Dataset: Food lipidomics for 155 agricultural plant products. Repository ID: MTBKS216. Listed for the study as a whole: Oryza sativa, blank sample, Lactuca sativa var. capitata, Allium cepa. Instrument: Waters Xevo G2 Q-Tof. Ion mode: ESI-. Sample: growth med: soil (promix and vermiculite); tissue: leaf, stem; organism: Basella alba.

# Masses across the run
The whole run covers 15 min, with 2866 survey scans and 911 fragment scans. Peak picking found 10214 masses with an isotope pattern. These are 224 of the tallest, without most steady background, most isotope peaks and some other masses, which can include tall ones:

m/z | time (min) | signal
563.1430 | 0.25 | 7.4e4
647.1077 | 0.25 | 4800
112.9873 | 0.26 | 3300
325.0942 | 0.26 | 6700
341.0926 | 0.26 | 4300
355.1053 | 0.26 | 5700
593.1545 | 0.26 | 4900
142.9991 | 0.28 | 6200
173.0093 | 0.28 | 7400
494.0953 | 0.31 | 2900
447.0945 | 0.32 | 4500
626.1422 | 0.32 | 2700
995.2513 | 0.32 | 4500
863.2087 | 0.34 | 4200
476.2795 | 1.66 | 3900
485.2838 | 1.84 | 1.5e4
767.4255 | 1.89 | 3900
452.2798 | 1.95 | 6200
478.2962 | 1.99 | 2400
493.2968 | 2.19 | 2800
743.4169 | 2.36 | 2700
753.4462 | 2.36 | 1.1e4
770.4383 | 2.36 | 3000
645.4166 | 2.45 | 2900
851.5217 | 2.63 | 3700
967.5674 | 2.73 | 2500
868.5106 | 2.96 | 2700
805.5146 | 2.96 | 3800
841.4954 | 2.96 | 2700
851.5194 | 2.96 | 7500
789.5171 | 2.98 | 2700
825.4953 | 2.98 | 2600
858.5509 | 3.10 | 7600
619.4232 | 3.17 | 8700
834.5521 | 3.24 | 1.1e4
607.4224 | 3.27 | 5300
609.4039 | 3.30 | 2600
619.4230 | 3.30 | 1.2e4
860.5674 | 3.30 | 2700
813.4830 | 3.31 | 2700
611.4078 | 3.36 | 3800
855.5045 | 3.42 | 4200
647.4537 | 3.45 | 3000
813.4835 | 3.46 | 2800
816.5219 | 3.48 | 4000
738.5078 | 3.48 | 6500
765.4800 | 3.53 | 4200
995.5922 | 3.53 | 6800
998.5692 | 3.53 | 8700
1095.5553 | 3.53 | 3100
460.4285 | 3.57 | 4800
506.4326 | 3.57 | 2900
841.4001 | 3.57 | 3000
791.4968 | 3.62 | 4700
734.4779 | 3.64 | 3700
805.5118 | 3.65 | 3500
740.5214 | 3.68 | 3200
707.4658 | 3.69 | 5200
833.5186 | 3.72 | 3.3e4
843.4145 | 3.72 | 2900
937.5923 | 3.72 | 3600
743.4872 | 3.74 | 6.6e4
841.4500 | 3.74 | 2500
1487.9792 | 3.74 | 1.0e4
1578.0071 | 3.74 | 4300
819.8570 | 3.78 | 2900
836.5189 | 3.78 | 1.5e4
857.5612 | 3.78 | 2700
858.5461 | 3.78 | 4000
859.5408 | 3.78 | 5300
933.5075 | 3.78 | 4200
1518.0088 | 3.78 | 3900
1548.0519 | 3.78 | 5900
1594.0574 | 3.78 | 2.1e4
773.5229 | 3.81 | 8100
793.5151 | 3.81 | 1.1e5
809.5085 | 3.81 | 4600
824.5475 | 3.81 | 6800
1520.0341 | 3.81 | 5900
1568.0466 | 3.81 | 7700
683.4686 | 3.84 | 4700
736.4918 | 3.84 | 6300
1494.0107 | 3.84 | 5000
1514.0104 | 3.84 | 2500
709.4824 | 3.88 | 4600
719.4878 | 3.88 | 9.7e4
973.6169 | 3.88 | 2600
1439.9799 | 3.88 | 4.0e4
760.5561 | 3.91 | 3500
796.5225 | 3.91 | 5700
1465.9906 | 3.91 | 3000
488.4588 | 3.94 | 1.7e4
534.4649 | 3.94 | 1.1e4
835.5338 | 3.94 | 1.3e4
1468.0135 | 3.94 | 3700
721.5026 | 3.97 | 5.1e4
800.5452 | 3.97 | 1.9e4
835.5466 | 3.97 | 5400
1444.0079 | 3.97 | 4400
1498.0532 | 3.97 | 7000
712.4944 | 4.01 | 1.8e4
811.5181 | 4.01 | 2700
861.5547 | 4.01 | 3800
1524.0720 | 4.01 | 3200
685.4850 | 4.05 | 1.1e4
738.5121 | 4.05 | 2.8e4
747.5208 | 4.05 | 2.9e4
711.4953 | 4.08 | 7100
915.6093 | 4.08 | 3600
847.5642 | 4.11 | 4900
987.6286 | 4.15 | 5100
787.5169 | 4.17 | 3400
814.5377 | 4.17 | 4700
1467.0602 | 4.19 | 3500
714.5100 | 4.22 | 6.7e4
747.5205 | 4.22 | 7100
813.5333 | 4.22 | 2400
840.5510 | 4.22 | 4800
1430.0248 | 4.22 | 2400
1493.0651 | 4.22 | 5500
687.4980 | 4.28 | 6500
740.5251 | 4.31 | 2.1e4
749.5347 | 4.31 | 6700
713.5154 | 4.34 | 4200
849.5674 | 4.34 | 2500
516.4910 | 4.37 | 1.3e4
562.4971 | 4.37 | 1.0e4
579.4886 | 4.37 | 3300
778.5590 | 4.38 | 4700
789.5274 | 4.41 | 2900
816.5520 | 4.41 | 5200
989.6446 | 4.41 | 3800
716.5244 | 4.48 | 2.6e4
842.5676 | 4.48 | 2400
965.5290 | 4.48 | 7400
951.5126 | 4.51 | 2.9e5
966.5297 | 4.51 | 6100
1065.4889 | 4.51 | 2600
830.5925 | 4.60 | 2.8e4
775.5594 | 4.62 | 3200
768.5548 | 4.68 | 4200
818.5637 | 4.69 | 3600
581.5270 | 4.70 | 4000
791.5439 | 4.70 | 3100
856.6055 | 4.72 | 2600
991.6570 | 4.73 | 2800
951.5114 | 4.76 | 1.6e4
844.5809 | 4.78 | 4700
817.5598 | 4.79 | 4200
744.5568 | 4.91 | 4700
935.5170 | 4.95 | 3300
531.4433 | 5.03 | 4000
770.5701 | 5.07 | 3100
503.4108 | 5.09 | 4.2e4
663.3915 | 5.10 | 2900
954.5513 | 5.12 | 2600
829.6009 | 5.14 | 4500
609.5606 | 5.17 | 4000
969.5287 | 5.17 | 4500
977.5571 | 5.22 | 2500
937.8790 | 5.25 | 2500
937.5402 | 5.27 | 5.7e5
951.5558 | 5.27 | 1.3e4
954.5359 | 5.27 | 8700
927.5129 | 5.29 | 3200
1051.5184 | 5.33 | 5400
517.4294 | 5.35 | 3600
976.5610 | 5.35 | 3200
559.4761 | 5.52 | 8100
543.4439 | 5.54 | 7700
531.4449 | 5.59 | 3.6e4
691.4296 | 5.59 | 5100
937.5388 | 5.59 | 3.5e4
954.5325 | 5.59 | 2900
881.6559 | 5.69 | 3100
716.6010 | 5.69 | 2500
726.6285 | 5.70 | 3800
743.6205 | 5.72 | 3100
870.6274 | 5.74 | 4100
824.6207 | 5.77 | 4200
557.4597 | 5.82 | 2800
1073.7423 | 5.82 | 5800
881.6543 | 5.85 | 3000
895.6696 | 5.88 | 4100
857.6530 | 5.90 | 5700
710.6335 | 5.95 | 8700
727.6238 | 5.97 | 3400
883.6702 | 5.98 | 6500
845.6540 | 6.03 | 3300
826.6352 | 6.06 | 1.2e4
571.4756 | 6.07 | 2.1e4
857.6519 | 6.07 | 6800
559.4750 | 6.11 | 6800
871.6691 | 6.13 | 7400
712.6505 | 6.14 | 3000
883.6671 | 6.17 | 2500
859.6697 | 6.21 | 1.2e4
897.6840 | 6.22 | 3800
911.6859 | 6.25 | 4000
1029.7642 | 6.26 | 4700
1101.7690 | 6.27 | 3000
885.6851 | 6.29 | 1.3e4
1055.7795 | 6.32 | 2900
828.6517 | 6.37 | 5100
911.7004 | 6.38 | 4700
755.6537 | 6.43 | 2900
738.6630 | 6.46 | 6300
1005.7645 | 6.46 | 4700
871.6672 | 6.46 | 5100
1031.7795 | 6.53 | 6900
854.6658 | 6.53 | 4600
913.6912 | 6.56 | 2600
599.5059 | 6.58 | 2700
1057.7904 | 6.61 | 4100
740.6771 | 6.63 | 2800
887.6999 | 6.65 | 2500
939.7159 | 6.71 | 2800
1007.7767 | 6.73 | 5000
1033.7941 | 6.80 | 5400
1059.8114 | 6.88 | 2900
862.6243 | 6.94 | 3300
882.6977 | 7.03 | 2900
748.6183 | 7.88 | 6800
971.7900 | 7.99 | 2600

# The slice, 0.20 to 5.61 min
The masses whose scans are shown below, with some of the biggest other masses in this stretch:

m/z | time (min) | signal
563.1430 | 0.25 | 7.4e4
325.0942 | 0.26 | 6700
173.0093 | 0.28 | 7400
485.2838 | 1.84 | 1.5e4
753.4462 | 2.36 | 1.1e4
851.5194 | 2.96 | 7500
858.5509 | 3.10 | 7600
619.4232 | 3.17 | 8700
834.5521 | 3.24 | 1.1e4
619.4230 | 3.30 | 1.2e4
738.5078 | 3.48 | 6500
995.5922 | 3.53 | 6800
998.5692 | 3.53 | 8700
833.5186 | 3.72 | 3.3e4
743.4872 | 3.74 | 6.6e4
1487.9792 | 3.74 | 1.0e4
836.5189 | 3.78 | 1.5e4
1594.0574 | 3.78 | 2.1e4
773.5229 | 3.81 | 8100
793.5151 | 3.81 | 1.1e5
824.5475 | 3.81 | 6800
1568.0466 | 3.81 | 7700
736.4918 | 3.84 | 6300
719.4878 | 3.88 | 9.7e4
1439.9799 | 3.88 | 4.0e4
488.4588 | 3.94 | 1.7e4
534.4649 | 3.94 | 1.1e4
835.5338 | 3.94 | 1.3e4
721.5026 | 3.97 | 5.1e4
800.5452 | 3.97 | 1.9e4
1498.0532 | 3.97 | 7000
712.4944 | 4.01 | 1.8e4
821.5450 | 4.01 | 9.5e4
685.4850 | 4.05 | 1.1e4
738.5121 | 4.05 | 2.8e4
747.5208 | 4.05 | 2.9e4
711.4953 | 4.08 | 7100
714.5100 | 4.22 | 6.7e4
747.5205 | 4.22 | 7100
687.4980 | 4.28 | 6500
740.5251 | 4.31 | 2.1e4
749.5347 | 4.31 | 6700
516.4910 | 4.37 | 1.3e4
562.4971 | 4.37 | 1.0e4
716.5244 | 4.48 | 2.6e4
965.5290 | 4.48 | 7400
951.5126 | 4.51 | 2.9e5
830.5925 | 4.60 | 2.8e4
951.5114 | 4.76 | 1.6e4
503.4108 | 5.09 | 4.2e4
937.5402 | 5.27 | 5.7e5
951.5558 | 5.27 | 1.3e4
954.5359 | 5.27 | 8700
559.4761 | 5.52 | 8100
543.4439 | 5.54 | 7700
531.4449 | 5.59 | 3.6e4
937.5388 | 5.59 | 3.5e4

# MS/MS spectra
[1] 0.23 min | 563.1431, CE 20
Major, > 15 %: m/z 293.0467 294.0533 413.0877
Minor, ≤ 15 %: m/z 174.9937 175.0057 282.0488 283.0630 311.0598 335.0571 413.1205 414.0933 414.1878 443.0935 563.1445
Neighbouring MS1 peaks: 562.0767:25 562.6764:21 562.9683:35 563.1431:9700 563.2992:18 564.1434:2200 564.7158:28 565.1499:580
C26H27O14-; most likely C26H28O14 as [M-H]-. No structure assigned. Confidence 0.99.
Fragment ions:
  283.0630 = C16H11O5-
  293.0467 = C17H9O5-
  311.0598 = C10H15O11-
  413.0877 = C21H17O9-
  563.1445 = C26H27O14- (precursor)
Structure candidates for C26H28O14 [M-H]-, most likely first:
  O=c1cc(-c2ccc(O)cc2)oc2c(C3OC(CO)C(O)C(O)C3OC3OCC(O)C(O)C3O)c(O)cc(O)c12 0.10
  O=c1cc(-c2ccc(O)cc2)oc2c(C3OC(CO)C(O)C(O)C3OC3OC(CO)C(O)C3O)c(O)cc(O)c12 0.09
  none of these 0.81

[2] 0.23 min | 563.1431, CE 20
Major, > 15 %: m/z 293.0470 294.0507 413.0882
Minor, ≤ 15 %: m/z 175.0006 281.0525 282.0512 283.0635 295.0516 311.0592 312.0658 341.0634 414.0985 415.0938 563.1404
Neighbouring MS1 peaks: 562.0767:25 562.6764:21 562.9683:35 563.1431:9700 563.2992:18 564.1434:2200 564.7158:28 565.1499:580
C26H27O14-; most likely C26H28O14 as [M-H]-. No structure assigned. Confidence 0.99. Class: Flavonoids.
Fragment ions:
  293.0470 = C17H9O5-
  311.0592 = C17H11O6-
  413.0882 = C21H17O9-
  563.1404 = C26H27O14- (precursor)
Structure candidates for C26H28O14 [M-H]-, most likely first:
  O=c1cc(-c2ccc(O)cc2)oc2c(C3OC(CO)C(O)C(O)C3OC3OCC(O)C(O)C3O)c(O)cc(O)c12 0.10
  O=c1cc(-c2ccc(O)cc2)oc2c(C3OC(CO)C(O)C(O)C3OC3OC(CO)C(O)C3O)c(O)cc(O)c12 0.09
  none of these 0.81

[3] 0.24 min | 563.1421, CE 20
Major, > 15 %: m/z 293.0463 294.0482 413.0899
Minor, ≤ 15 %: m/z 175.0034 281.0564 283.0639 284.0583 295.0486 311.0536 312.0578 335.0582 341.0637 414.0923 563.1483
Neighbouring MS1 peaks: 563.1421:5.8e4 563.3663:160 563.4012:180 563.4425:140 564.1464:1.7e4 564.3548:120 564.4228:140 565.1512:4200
C26H27O14-; most likely C26H28O14 as [M-H]-. No structure assigned. Confidence 0.99. Class: Flavonoids.
Fragment ions:
  293.0463 = C17H9O5-
  311.0536 = C17H11O6-
  413.0899 = C21H17O9-
Structure candidates for C26H28O14 [M-H]-, most likely first:
  O=c1cc(-c2ccc(O)cc2)oc2c(C3OC(CO)C(O)C(O)C3OC3OCC(O)C(O)C3O)c(O)cc(O)c12 0.10
  O=c1cc(-c2ccc(O)cc2)oc2c(C3OC(CO)C(O)C(O)C3OC3OC(CO)C(O)C3O)c(O)cc(O)c12 0.09
  none of these 0.81

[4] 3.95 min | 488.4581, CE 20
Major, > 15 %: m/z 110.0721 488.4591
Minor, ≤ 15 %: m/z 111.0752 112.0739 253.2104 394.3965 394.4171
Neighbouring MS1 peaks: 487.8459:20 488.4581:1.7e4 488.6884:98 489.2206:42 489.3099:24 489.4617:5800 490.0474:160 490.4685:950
Formula candidates: C31H58N3O-, score 0.47.

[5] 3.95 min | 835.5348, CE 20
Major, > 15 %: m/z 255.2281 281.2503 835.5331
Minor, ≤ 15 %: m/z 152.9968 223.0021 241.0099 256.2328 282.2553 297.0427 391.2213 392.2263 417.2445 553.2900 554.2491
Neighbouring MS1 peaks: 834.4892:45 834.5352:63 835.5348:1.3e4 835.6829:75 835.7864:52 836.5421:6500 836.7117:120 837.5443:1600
Composition C43H80O13P-; not identified further.

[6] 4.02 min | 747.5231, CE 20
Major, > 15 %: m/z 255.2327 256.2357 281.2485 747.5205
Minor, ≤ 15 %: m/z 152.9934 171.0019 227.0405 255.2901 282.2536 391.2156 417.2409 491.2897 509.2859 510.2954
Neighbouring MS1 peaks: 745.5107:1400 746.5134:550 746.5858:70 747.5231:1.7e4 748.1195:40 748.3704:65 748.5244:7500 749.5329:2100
Ion formula probably C40H76O10P-.
Fragment ions:
  255.2327 = C16H31O2-
  281.2485 = C18H33O2-
  747.5205 = C40H76O10P- (precursor)

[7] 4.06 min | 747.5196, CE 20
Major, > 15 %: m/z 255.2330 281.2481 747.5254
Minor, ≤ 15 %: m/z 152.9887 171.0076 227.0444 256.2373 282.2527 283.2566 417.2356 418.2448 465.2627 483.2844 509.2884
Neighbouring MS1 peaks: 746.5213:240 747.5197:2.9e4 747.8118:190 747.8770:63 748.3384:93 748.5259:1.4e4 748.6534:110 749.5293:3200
Ion formula probably C40H76O10P-.
Fragment ions:
  255.2330 = C16H31O2-
  281.2481 = C18H33O2-
  747.5254 = C40H76O10P- (precursor)

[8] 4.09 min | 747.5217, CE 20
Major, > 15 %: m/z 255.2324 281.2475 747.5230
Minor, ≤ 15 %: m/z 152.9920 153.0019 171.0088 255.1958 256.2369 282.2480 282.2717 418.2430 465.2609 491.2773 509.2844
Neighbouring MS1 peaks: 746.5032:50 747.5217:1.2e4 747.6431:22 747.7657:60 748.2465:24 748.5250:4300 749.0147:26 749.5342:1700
Ion formula probably C40H76O10P-.
Fragment ions:
  255.2324 = C16H31O2-
  281.2475 = C18H33O2-
  465.2609 = C22H42O8P-
  509.2844 = C24H46O9P-
  747.5230 = C40H76O10P- (precursor)

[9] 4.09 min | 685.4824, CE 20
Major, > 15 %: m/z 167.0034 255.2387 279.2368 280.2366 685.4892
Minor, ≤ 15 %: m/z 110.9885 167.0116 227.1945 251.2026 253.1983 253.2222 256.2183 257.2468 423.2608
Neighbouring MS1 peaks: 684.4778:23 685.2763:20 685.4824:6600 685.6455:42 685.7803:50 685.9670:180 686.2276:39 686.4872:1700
Composition C38H70O8P-; not identified further. A better scan would help confirm this. Much of the strong signal is not assigned to this ion.

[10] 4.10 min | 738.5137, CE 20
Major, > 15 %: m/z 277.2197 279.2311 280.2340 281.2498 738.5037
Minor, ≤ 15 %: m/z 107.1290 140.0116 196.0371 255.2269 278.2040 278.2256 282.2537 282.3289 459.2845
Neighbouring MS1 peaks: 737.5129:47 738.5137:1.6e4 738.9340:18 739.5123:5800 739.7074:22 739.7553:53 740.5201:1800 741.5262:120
Lipid PE 36:4 (C41H74NO8P, [M-H]-), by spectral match. (phosphatidylethanolamine).
Fragment ions:
  140.0116 = C2H7NO4P-
  196.0371 = C5H11NO5P-
  277.2197 = C18H29O2-
  279.2311 = C18H31O2-
  281.2498 = C18H33O2-
  738.5037 = C41H73NO8P- (precursor)

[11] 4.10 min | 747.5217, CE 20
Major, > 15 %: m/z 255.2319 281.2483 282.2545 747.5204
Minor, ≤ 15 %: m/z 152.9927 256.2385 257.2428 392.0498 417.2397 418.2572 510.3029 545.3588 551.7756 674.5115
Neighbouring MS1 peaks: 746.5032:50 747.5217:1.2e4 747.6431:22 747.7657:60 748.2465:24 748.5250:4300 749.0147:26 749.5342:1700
Ion formula probably C40H76O10P-.
Fragment ions:
  255.2319 = C16H31O2-
  281.2483 = C18H33O2-
  747.5204 = C40H76O10P- (precursor)

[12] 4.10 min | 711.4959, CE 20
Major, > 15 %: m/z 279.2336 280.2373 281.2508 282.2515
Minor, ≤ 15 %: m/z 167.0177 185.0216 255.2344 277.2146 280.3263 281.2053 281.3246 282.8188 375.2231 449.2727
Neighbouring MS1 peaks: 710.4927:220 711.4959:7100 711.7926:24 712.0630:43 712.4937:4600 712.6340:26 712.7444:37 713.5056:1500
C40H72O8P-; most likely C40H73O8P as [M-H]-. No structure assigned. Confidence 0.96. Class: Glycerophospholipids.
Fragment ions:
  255.2344 = C16H31O2-
  279.2336 = C18H31O2-
  281.2508 = C18H33O2-
  281.3246 = C20H41-
Structure candidates for C40H73O8P [M-H]-, most likely first:
  CCCCCC=CCC=CCCCCCCCC(=O)OCC(COP(=O)(O)OC)OC(=O)CCCCCCCC=CCCCCCCCC (in silico) 0.10
  CCCCCC=CCC=CCCCCCCCCCC(=O)OC(COC(=O)CCCCCCCC=CCCCCCC)COP(=O)(O)OC 0.04
  CCCCCC=CCC=CCCCCCCCC(=O)OC(COC(=O)CCCCCCCC=CCCCCCCC)COP(=O)(O)OCC 0.03
  none of these 0.83

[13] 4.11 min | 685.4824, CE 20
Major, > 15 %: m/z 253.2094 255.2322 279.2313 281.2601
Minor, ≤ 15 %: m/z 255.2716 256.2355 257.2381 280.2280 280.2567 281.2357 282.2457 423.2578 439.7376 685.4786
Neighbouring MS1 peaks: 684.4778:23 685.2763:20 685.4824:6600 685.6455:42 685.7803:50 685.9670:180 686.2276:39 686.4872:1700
C38H70O8P-; most likely C38H71O8P as [M-H]-. No structure assigned. Confidence 0.94. Class: Glycerophospholipids.
Fragment ions:
  255.2322 = C16H31O2-
  279.2313 = C18H31O2-
  685.4786 = C38H70O8P- (precursor)
Structure candidates for C38H71O8P [M-H]-, most likely first:
  CCCCCC=CCC=CCCCCCCCC(=O)OCC(COP(=O)(O)OC)OC(=O)CCCCCCCCCCCCCCC (in silico) 0.13
  CCCCCCC=CCCCCCCCC(=O)OCC(COP(=O)(O)OC)OC(=O)CCCCCCCC=CCCCCCCCC 0.11
  CCCCCCCC=CCCCCCCCC(=O)OCC(COP(=O)(O)OC)OC(=O)CCCCCCCC=CCCCCCCC 0.04
  none of these 0.72

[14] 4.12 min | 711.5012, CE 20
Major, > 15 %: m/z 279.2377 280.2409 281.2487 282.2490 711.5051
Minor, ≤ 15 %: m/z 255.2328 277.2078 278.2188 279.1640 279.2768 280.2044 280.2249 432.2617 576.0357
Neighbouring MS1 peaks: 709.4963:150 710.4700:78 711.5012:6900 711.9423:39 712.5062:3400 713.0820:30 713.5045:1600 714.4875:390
Composition C40H72O8P-; not identified further. Confidence 1.00. Class: Glycerophospholipids.
Fragment ions:
  281.2487 = C18H33O2-
  711.5051 = C40H72O8P- (precursor)

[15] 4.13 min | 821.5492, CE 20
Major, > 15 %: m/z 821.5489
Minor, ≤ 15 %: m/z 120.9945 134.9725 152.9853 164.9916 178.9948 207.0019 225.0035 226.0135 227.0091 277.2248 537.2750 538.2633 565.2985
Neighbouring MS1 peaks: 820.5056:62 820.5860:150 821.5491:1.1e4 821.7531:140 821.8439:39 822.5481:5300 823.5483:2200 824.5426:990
Composition C43H81O12S-; not identified further. Confidence 0.99. Class: Glycerolipids.
Fragment ions:
  152.9853 = C3H5O5S-
  537.2750 = C25H45O10S-
  821.5489 = C43H81O12S- (precursor)

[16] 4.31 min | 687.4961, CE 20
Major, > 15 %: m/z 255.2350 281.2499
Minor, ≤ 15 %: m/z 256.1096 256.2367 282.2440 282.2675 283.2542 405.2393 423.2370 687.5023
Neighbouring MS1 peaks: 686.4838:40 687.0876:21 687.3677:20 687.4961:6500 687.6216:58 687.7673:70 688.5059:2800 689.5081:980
Tentatively CCCCCCC=CCCCCCCCCCC(=O)OC(COC(=O)CCCCCCCCCCCCCCC)COP(=O)(O)OC or a related isomer (C38H73O8P, [M-H]-). Confidence 0.58. Class: Glycerophospholipids.
Fragment ions:
  255.2350 = C16H31O2-
  281.2499 = C18H33O2-
  687.5023 = C38H72O8P- (precursor)

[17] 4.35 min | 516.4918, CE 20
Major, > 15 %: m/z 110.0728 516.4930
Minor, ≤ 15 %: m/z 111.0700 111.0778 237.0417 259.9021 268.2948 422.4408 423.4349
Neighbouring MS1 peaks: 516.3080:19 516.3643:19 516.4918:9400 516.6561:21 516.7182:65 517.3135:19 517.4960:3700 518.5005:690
Formula candidates: C33H62N3O-, score 0.52. The first would be C33H63N3O as [M-H]-.

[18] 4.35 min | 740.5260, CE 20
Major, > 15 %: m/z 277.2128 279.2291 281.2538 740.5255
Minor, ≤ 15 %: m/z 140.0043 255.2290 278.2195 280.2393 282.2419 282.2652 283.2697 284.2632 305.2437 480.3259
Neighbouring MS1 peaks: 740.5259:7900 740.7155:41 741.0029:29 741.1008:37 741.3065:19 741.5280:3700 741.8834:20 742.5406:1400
Composition C41H75NO8P-; not identified further. A better scan would help confirm this. Much of the strong signal is not assigned to this ion.

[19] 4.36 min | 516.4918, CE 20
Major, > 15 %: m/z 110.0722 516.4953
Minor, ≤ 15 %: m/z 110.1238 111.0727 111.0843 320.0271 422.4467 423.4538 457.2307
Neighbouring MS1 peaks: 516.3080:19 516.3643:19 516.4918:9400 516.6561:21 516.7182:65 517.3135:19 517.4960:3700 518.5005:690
Formula candidates: C33H62N3O-, score 0.67. The first would be C33H63N3O as [M-H]-.

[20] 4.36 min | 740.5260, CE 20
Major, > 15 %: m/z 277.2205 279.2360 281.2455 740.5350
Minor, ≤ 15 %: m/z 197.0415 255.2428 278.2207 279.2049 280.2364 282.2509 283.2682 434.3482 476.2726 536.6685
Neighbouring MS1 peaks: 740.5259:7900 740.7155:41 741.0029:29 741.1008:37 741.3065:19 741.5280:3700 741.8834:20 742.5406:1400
A weak lead: PE 36:3, C41H76NO8P, [M-H]-. Confidence 0.50.
Fragment ions:
  277.2205 = C18H29O2-
  279.2360 = C18H31O2-

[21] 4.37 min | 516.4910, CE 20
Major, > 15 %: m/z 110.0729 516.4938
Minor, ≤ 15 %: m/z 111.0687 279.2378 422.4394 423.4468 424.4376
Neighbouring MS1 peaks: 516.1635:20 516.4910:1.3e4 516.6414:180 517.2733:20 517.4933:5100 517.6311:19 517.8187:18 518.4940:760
Formula candidates: C33H62N3O-, score 0.82. The first would be C33H63N3O as [M-H]-.

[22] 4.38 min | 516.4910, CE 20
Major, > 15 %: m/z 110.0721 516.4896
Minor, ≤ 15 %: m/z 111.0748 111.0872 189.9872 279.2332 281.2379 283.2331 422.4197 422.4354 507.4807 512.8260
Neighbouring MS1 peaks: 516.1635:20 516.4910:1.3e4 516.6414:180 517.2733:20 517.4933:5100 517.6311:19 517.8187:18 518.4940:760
Formula candidates: C33H62N3O-, score 0.44.

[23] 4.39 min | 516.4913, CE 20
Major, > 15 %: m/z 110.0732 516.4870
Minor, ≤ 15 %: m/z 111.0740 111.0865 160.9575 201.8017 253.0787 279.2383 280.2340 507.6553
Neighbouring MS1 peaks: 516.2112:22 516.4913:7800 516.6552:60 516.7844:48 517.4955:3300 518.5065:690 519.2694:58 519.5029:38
Formula candidates: C33H62N3O-, score 0.22.

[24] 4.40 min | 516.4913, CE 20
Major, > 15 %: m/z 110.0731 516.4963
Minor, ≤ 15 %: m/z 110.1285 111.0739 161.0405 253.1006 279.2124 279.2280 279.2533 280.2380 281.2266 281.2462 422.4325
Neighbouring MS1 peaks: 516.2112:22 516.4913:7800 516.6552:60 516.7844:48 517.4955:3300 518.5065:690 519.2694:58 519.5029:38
Formula candidates: C33H62N3O-, score 0.58. The first would be C33H63N3O as [M-H]-. Under C33H62N3O-: fragments: 279.2124 C21H27-, 110.0731 C5H8N3-.

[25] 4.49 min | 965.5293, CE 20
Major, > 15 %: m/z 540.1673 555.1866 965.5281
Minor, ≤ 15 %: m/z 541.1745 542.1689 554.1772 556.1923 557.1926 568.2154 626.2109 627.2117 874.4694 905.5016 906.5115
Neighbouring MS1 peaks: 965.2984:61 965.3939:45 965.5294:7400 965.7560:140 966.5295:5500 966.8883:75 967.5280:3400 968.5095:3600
Losses from the precursor: C2H4O2 to 905.5016, C3H9NO2 to 874.4694.

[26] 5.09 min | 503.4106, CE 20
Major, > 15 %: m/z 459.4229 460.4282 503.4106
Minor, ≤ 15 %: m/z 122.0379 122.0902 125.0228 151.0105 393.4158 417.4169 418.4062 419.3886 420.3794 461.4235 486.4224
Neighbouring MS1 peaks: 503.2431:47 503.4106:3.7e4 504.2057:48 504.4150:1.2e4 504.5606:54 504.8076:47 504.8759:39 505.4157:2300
Ion formula probably C32H55O4-. A better scan would help confirm this. Confidence 0.75.
Fragment ions:
  419.3886 = C28H51O2- loss of C4H4O2
  459.4229 = C31H55O2- loss of CO2
  503.4106 = C32H55O4- (precursor)

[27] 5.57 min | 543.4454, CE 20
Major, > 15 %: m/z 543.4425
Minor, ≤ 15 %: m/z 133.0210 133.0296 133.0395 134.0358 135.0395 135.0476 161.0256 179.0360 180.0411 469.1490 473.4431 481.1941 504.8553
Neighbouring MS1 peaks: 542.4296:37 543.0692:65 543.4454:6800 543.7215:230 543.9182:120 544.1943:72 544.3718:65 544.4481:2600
Composition C35H59O4-; not identified further. A better scan would help confirm this.

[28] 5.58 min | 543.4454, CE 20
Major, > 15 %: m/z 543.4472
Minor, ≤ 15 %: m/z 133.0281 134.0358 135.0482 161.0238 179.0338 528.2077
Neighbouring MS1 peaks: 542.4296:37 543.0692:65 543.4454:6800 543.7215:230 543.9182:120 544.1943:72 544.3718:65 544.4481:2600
Tentatively hexacosyl 3-(3,4-dihydroxyphenyl)prop-2-enoate, CCCCCCCCCCCCCCCCCCCCCCCCCCOC(=O)C=Cc1ccc(O)c(O)c1 or a related isomer (C35H60O4, [M-H]-).

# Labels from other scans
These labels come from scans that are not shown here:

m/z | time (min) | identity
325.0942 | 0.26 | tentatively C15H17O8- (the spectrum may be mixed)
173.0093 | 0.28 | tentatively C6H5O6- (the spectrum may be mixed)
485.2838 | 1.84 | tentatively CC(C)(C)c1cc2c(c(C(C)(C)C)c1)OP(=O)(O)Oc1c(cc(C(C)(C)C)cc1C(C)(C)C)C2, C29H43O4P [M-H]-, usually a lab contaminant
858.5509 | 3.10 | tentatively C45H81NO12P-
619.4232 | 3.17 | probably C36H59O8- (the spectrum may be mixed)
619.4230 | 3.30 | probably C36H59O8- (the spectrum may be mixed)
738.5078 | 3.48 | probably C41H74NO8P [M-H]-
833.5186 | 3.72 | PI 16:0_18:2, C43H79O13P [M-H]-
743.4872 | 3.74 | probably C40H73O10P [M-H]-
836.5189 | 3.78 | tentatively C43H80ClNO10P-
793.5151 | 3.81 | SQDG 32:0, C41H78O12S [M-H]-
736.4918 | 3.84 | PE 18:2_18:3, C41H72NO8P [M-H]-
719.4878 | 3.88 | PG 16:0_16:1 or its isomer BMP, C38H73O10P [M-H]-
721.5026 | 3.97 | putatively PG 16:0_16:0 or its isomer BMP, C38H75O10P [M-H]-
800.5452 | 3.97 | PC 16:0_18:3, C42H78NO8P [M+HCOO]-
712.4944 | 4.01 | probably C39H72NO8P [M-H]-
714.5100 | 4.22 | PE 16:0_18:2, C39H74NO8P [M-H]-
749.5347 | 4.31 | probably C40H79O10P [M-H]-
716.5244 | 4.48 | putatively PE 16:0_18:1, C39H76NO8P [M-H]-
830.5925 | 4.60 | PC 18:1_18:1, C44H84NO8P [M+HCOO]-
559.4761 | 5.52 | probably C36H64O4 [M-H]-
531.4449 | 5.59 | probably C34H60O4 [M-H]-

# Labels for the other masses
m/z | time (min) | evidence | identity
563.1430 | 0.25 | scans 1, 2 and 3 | probably C26H28O14 [M-H]-
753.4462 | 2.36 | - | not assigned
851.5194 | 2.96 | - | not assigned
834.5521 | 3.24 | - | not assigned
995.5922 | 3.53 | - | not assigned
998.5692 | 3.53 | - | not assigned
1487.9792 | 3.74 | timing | probably [2M-H]- of the molecule that gives 743.4872 (C40H73O10P)
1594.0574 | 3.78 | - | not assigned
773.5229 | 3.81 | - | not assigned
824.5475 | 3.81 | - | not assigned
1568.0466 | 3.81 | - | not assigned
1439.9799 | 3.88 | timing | probably [2M-H]- of the molecule that gives 719.4878 (PG 16:0_16:1 or its isomer BMP)
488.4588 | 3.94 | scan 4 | not assigned
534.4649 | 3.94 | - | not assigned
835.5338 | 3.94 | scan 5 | probably C43H80O13P-
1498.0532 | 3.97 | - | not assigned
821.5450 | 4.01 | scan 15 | C43H81O12S-
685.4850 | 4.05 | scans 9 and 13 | probably C38H71O8P [M-H]-
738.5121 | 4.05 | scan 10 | putatively PE 36:4, C41H74NO8P [M-H]-
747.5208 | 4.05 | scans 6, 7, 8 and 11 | tentatively C40H76O10P-
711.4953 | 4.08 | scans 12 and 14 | probably C40H73O8P [M-H]-
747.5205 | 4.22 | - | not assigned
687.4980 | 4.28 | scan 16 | tentatively CCCCCCC=CCCCCCCCCCC(=O)OC(COC(=O)CCCCCCCCCCCCCCC)COP(=O)(O)OC or an isomer, C38H73O8P [M-H]-
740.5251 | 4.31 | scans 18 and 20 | tentatively PE 36:3, C41H76NO8P [M-H]-
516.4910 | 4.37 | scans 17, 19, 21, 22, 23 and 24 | not assigned
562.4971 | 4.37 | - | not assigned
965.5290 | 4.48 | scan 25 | not assigned
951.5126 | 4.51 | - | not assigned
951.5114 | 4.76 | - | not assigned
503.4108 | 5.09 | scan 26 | tentatively C32H55O4-
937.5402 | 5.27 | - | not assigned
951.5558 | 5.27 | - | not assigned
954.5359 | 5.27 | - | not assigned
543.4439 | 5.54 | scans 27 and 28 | tentatively hexacosyl 3-(3,4-dihydroxyphenyl)prop-2-enoate or an isomer, C35H60O4 [M-H]-
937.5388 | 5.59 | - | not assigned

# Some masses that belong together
- At 3.74 min, 2 masses probably come from one molecule, C40H73O10P: 743.4872 [M-H]- and 1487.9792 [2M-H]-.
- At 3.88 min, 2 masses probably come from one molecule, PG 16:0_16:1 or its isomer BMP (C38H73O10P): 719.4878 [M-H]- and 1439.9799 [2M-H]-.